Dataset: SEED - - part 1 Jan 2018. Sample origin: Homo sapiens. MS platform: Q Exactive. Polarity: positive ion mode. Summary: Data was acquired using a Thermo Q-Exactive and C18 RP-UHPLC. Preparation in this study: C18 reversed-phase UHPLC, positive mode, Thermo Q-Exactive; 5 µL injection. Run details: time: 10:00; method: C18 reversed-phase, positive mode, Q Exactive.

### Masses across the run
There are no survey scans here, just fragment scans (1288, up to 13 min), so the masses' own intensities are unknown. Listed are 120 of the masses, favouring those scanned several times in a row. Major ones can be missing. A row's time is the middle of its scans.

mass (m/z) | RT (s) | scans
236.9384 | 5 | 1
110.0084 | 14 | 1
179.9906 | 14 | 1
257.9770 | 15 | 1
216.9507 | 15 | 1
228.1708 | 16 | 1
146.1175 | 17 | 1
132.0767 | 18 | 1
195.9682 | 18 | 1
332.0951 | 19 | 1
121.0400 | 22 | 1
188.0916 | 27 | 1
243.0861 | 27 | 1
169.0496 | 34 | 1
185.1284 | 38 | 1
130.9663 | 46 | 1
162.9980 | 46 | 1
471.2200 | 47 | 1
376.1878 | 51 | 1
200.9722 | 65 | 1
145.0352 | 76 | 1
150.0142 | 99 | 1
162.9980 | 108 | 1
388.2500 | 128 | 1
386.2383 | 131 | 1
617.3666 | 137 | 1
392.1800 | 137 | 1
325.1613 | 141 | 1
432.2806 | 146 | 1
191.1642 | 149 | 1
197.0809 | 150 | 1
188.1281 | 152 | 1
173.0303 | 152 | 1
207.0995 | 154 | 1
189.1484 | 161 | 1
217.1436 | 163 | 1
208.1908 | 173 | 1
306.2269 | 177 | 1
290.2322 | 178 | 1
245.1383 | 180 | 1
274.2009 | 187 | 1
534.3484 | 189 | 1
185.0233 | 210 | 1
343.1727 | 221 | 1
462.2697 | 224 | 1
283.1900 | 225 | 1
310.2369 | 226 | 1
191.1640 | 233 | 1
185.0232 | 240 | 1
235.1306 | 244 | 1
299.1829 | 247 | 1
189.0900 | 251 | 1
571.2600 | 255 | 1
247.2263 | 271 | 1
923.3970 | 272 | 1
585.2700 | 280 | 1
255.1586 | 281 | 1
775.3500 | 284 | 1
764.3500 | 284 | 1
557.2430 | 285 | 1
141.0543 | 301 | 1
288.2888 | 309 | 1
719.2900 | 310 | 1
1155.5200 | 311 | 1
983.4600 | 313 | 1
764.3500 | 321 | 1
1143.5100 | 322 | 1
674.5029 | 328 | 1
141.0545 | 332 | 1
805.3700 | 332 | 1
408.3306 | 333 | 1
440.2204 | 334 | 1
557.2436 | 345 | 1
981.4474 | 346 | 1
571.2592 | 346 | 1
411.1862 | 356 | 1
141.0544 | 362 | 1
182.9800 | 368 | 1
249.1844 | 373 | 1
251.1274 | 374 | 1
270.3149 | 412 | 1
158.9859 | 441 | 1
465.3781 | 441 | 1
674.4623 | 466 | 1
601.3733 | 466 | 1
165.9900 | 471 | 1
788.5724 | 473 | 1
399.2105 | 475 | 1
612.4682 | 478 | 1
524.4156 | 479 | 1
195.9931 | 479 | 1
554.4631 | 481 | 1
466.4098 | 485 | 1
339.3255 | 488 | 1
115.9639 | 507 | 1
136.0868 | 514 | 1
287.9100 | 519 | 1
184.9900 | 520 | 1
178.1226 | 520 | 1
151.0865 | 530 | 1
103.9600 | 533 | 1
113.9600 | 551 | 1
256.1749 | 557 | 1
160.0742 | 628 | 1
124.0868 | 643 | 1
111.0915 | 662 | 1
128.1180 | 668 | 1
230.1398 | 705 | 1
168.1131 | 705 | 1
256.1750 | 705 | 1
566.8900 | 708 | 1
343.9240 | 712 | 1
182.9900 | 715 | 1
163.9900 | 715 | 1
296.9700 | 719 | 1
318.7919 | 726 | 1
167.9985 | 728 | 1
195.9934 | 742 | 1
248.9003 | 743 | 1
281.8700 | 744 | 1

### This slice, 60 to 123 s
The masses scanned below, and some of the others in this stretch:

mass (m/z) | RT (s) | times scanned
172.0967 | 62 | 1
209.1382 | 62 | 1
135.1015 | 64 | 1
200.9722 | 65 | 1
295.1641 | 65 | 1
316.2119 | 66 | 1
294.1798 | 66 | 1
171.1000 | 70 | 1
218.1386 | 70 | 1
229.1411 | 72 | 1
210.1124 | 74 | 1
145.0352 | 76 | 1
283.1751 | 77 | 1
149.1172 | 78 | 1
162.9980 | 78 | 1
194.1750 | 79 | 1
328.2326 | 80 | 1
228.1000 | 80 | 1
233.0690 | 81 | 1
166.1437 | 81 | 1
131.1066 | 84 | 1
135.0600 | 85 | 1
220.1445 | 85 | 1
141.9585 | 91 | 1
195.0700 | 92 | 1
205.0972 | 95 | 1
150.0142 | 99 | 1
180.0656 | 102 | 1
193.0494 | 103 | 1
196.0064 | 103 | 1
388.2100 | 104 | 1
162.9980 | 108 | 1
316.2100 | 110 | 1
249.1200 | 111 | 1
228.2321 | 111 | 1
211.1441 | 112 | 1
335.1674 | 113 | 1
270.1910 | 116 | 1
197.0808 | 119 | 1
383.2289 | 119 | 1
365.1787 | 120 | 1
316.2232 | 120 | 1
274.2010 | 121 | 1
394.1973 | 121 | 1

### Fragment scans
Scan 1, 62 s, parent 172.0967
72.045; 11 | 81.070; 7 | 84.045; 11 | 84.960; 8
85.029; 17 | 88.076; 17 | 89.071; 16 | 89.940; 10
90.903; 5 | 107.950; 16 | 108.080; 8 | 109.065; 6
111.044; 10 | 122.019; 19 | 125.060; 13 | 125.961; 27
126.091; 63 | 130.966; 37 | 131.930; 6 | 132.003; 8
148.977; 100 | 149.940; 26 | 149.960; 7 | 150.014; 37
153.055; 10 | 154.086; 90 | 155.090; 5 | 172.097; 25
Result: C8H14NO3+; most likely C8H13NO3 as [M+H]+. No structure assigned.

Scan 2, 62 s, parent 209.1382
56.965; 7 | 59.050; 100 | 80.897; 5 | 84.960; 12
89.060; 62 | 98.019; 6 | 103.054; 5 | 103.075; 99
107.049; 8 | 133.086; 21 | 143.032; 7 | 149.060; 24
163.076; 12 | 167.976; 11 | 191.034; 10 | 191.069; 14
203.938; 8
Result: [M+H]+ of C9H20O5, probably COCCOCCOCCOCCO. Confidence 0.80. Class: Organooxygen compounds.
Peaks:
  133.086 C6H13O3+ (C3H8O2 lost)
  107.049 C7H7O+
  103.075 C5H11O2+ from *CCOCCOC
  103.054 C8H7+
  89.060 C4H9O2+ (C5H12O3 lost)
  59.050 C3H7O+ (C6H14O4 lost)
Possible structures for C9H20O5 [M+H]+ (probability):
  80% COCCOCCOCCOCCO
  20% not listed

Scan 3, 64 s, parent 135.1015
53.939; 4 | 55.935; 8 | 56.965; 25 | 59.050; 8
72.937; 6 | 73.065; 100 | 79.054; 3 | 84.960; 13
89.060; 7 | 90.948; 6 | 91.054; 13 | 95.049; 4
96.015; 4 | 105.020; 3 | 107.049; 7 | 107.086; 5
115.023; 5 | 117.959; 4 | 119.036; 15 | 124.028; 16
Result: C6H15O3+; most likely C6H14O3 as [M+H]+. No structure assigned. Confidence 0.94. Class: Organooxygen compounds.
Peaks:
  89.060 C4H9O2+ (C2H6O lost)
  73.065 C4H9O+ (C2H6O2 lost)
  59.050 C3H7O+ (C3H8O2 lost)
Possible structures for C6H14O3 [M+H]+ (probability):
  36% 2-(2-Ethoxyethoxy)ethanol, CCOCCOCCO
  64% not listed

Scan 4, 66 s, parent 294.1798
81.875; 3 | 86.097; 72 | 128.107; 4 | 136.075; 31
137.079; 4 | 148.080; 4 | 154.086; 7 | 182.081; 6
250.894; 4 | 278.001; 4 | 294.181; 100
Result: By mass alone: 86.097 C5H12N+. Often a marker: 86.097 (leucine or isoleucine immonium); isomers are possible. Candidate ion formulas, none certain: C15H24N3O3+, score 0.33. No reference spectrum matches.

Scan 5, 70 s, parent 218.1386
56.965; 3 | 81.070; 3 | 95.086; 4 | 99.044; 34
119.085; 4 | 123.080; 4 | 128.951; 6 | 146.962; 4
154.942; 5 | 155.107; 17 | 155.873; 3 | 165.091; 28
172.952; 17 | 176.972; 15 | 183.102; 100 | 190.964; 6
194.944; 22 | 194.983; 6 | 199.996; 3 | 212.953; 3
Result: C10H20NO4+; most likely C10H16O4 as [M+NH4]+. No structure assigned. Confidence 0.96.
Peaks:
  183.102 C10H15O3+ (H2O + NH3 lost)
  165.091 C10H13O2+ (2 H2O + NH3 lost)
  155.107 C9H15O2+ (CH5NO2 lost)
  99.044 C5H7O2+ (C5H13NO2 lost)

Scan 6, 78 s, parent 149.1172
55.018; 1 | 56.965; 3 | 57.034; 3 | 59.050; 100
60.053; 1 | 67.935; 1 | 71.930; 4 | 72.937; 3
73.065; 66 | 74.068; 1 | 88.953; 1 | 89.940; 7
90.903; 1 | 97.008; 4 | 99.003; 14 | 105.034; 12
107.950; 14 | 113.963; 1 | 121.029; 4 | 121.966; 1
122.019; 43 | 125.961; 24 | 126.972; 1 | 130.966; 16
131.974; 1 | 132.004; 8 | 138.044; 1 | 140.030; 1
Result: C7H17O3+; most likely C7H16O3 as [M+H]+. No structure assigned. Confidence 0.94. Class: Organooxygen compounds.
Peaks:
  73.065 C4H9O+ (C3H8O2 lost)
  59.050 C3H7O+ (C4H10O2 lost)

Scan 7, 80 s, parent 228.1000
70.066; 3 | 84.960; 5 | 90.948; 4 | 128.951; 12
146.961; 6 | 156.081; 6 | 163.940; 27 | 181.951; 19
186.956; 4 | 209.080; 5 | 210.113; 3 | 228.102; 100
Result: C14H14NO2+; most likely C14H13NO2 as [M+H]+. No structure assigned.

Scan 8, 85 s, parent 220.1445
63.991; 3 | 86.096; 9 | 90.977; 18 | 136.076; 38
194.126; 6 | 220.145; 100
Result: C12H18N3O+; most likely C12H17N3O as [M+H]+. No structure assigned. Confidence 0.85.
Peaks:
  220.145 C12H18N3O+ precursor
  136.076 C8H10NO+ (C4H8N2 lost)
  86.096 C5H12N+ (C7H6N2O lost)

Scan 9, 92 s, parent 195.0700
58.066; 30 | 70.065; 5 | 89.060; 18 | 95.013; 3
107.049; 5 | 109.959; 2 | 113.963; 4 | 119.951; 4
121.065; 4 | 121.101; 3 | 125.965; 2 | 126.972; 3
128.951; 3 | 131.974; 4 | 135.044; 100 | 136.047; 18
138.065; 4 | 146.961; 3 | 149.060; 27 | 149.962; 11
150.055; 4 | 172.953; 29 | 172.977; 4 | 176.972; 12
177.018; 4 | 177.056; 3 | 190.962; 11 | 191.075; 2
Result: By mass alone: 89.060 C4H9O2+. Often a marker: 89.060 (polyethylene glycol unit); isomers are possible. Formula: undetermined. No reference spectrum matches.

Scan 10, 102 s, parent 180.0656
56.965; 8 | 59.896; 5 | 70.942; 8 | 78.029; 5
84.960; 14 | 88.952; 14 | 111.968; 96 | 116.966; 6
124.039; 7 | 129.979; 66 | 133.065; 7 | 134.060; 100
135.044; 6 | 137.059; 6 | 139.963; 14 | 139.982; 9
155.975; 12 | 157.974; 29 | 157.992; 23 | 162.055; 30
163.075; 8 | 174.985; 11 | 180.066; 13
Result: Composition C9H10NO3+; not identified further. Some main peaks are unassigned, so the spectrum may be mixed.

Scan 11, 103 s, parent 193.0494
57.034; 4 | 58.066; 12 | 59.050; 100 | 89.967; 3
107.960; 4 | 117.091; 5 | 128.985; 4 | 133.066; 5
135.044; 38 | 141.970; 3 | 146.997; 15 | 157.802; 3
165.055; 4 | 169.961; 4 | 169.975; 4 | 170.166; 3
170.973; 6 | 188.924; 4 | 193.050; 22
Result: Tentative composition C10H9O4+.

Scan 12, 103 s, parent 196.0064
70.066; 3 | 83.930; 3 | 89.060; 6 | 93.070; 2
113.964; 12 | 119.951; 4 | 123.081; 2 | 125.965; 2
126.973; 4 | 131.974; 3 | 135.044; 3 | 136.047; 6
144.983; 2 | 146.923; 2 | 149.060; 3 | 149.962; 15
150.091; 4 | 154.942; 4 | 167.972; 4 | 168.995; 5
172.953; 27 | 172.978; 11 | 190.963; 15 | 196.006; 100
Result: Reads as inorganic or metal-containing ion. Confidence 0.65.

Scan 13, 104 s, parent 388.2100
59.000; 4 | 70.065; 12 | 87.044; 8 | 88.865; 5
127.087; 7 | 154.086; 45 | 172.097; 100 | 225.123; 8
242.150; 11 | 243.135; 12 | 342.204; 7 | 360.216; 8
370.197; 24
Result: C17H30N3O7+; most likely C17H29N3O7 as [M+H]+. No structure assigned. Confidence 0.86.
Peaks:
  370.197 C17H28N3O6+ (H2O lost)
  342.204 C16H28N3O5+ (CH2O2 lost)
  243.135 C11H19N2O4+ (C6H11NO3 lost)
  242.150 C11H20N3O3+ (C6H10O4 lost)
  225.123 C11H17N2O3+ (C6H13NO4 lost)
  172.097 C8H14NO3+
  154.086 C8H12NO2+
  127.087 C6H11N2O+
  87.044 C4H7O2+
  70.065 C4H8N+

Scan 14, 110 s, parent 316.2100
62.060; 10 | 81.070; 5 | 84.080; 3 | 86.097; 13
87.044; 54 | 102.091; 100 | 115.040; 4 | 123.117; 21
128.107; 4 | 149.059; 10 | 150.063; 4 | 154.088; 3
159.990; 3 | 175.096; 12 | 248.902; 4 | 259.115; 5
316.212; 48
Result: C16H30NO5+; most likely C16H29NO5 as [M+H]+. No structure assigned. Confidence 0.91. Class: Fatty Acyls.
Peaks:
  316.212 C16H30NO5+ precursor
  175.096 C8H15O4+ (C8H15NO lost)
  149.059 C9H9O2+
  128.107 C7H14NO+ (C9H16O4 lost)
  123.117 C9H15+ (C7H15NO5 lost)
  102.091 C5H12NO+
  87.044 C4H7O2+
  86.097 C5H12N+
  81.070 C6H9+
  62.060 C2H8NO+
Possible structures for C16H29NO5 [M+H]+ (probability):
  10% COC(=O)CCC(=O)OCCN1C(C)(C)CC(O)CC1(C)C
  4% CC1(C)CC(OC(=O)CCCC(=O)O)CC(C)(C)N1CCO (in silico)
  4% COC(=O)CCC(=O)OC1CC(C)(C)N(CCO)C(C)(C)C1 (in silico)
  82% not listed

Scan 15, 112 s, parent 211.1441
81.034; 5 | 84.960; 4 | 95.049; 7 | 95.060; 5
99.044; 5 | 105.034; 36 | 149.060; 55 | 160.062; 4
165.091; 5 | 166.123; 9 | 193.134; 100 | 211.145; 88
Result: C11H19N2O2+; most likely C11H18N2O2 as [M+H]+. No structure assigned. Confidence 0.93.
Peaks:
  211.145 C11H19N2O2+ precursor
  193.134 C11H17N2O+ (H2O lost)
  166.123 C10H16NO+ (CH3NO lost)
  165.091 C10H13O2+ (CH6N2 lost)
  105.034 C7H5O+
  99.044 C5H7O2+ (C6H12N2 lost)
  95.060 C5H7N2+ (C6H12O2 lost)
  95.049 C6H7O+ (C5H12N2O lost)
  81.034 C5H5O+ (C6H14N2O lost)
Possible structures for C11H18N2O2 [M+H]+ (probability):
  38% 8-(1H-imidazol-5-yl)octanoic acid, O=C(O)CCCCCCCc1cnc[nH]1
  62% not listed

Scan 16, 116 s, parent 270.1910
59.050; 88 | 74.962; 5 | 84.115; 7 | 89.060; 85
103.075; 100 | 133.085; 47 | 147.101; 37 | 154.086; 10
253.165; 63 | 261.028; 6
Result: 2,5,8,11,14-Pentaoxahexadecan-16-ol, COCCOCCOCCOCCOCCO; C11H24O6, [M+NH4]+. No standard was run. Confidence 0.92. Class: Organooxygen compounds.
Peaks:
  253.165 C11H25O6+ (NH3 lost)
  154.086 C8H12NO2+
  147.101 C7H15O3+ from *CCOCCOCCOC
  133.085 C6H13O3+
  103.075 C5H11O2+ from *CCOCCOC
  89.060 C4H9O2+
  59.050 C3H7O+
Possible structures for C11H24O6 [M+NH4]+ (probability):
  92% 2,5,8,11,14-Pentaoxahexadecan-16-ol, COCCOCCOCCOCCOCCO
  8% not listed

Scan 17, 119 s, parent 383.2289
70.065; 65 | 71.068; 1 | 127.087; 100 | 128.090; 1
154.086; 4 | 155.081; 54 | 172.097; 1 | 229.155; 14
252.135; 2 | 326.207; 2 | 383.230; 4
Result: C18H31N4O5+; most likely C18H30N4O5 as [M+H]+. No structure assigned. Confidence 1.00. Class: Polypeptides.
Peaks:
  383.230 C18H31N4O5+ precursor
  229.155 C11H21N2O3+ (C7H10N2O2 lost)
  155.081 C7H11N2O2+
  154.086 C8H12NO2+
  127.087 C6H11N2O+
  70.065 C4H8N+
Possible structures for C18H30N4O5 [M+H]+ (probability):
  10% CC(C)CC(NC(=O)C1CCCN1C(=O)C1CCCN1C(=O)CN)C(=O)O (in silico)
  6% CCC(C)C(NC(=O)C1CCCN1C(=O)C1CCCN1C(=O)CN)C(=O)O (in silico)
  84% not listed

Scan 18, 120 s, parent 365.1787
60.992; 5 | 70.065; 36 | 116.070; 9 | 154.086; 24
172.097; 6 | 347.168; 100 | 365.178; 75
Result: Precursor loses H2O to 347.168. By mass alone: 154.086 C8H12NO2+, 116.070 C5H10NO2+, 70.065 C4H8N+. Often a marker: 70.065 (proline immonium); isomers are possible. Candidate ion formulas, none certain: C15H26N4NaO5+, score 0.25. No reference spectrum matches.

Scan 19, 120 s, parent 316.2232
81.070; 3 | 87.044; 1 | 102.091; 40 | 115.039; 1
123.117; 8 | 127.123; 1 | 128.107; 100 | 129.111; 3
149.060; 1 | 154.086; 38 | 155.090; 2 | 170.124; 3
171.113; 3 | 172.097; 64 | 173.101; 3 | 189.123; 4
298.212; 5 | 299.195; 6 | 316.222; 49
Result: C15H30N3O4+ fits the precursor's mass; [M+H]+ of C15H29N3O4. Structure not assigned.
Peaks:
  316.222 C15H30N3O4+ precursor
  299.195 C15H27N2O4+ (NH3 lost)
  298.212 C15H28N3O3+ (H2O lost)
  189.123 C8H17N2O3+ (C7H13NO lost)
  172.097 C8H14NO3+ (C7H16N2O lost)
  154.086 C8H12NO2+ (C7H18N2O2 lost)
  128.107 C7H14NO+ (C8H16N2O3 lost)
  123.117 C9H15+ (C6H15N3O4 lost)
  102.091 C5H12NO+

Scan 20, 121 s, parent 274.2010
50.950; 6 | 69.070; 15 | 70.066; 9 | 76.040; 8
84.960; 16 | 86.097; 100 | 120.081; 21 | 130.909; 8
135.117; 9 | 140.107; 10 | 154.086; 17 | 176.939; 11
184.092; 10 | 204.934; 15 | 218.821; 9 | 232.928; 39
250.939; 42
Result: Composition C14H28NO4+; not identified further. Some main peaks are unassigned, so the spectrum may be mixed.

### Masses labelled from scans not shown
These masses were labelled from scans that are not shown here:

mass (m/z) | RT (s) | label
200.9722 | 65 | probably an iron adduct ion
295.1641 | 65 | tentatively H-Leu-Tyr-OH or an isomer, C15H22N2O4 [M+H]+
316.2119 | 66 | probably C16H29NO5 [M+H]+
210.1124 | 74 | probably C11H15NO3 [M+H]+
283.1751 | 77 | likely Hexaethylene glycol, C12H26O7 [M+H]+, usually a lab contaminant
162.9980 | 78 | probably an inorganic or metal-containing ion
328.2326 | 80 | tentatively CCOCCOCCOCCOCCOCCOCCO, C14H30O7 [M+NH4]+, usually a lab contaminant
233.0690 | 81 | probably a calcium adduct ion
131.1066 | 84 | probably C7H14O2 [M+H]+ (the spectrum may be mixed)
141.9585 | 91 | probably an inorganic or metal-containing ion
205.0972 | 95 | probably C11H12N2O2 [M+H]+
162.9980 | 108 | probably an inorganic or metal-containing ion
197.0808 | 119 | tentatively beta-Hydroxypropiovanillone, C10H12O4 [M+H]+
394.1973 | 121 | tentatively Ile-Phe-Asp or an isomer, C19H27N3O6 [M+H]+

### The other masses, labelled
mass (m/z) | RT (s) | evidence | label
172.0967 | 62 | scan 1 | probably C8H13NO3 [M+H]+
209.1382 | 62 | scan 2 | likely COCCOCCOCCOCCO, C9H20O5 [M+H]+, usually a lab contaminant
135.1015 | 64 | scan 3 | probably C6H14O3 [M+H]+
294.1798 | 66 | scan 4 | unknown
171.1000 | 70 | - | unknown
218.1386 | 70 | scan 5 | probably C10H16O4 [M+NH4]+
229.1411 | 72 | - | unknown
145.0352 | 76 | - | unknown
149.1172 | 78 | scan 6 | probably C7H16O3 [M+H]+
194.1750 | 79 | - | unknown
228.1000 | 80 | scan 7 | probably C14H13NO2 [M+H]+
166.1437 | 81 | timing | probably [M+NH4]+ of the molecule that gives 149.1172 (C7H16O3)
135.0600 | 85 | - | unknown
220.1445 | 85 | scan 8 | probably C12H17N3O [M+H]+
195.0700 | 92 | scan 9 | unknown
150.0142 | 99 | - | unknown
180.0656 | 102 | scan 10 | probably C9H10NO3+ (the spectrum may be mixed)
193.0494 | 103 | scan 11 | tentatively C10H9O4+
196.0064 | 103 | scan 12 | probably an inorganic or metal-containing ion
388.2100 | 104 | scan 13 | probably C17H29N3O7 [M+H]+
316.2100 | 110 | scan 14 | probably C16H29NO5 [M+H]+
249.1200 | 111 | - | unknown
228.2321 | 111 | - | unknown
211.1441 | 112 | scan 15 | probably C11H18N2O2 [M+H]+
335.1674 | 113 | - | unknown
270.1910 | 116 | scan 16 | 2,5,8,11,14-Pentaoxahexadecan-16-ol, C11H24O6 [M+NH4]+, usually a lab contaminant
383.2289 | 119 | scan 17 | probably C18H30N4O5 [M+H]+
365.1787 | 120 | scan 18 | unknown
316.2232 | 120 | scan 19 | probably C15H29N3O4 [M+H]+
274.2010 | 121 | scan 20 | probably C14H28NO4+ (the spectrum may be mixed)

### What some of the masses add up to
- At 78 s, 2 masses probably come from one molecule, C7H16O3: 149.1172 [M+H]+ and 166.1437 [M+NH4]+.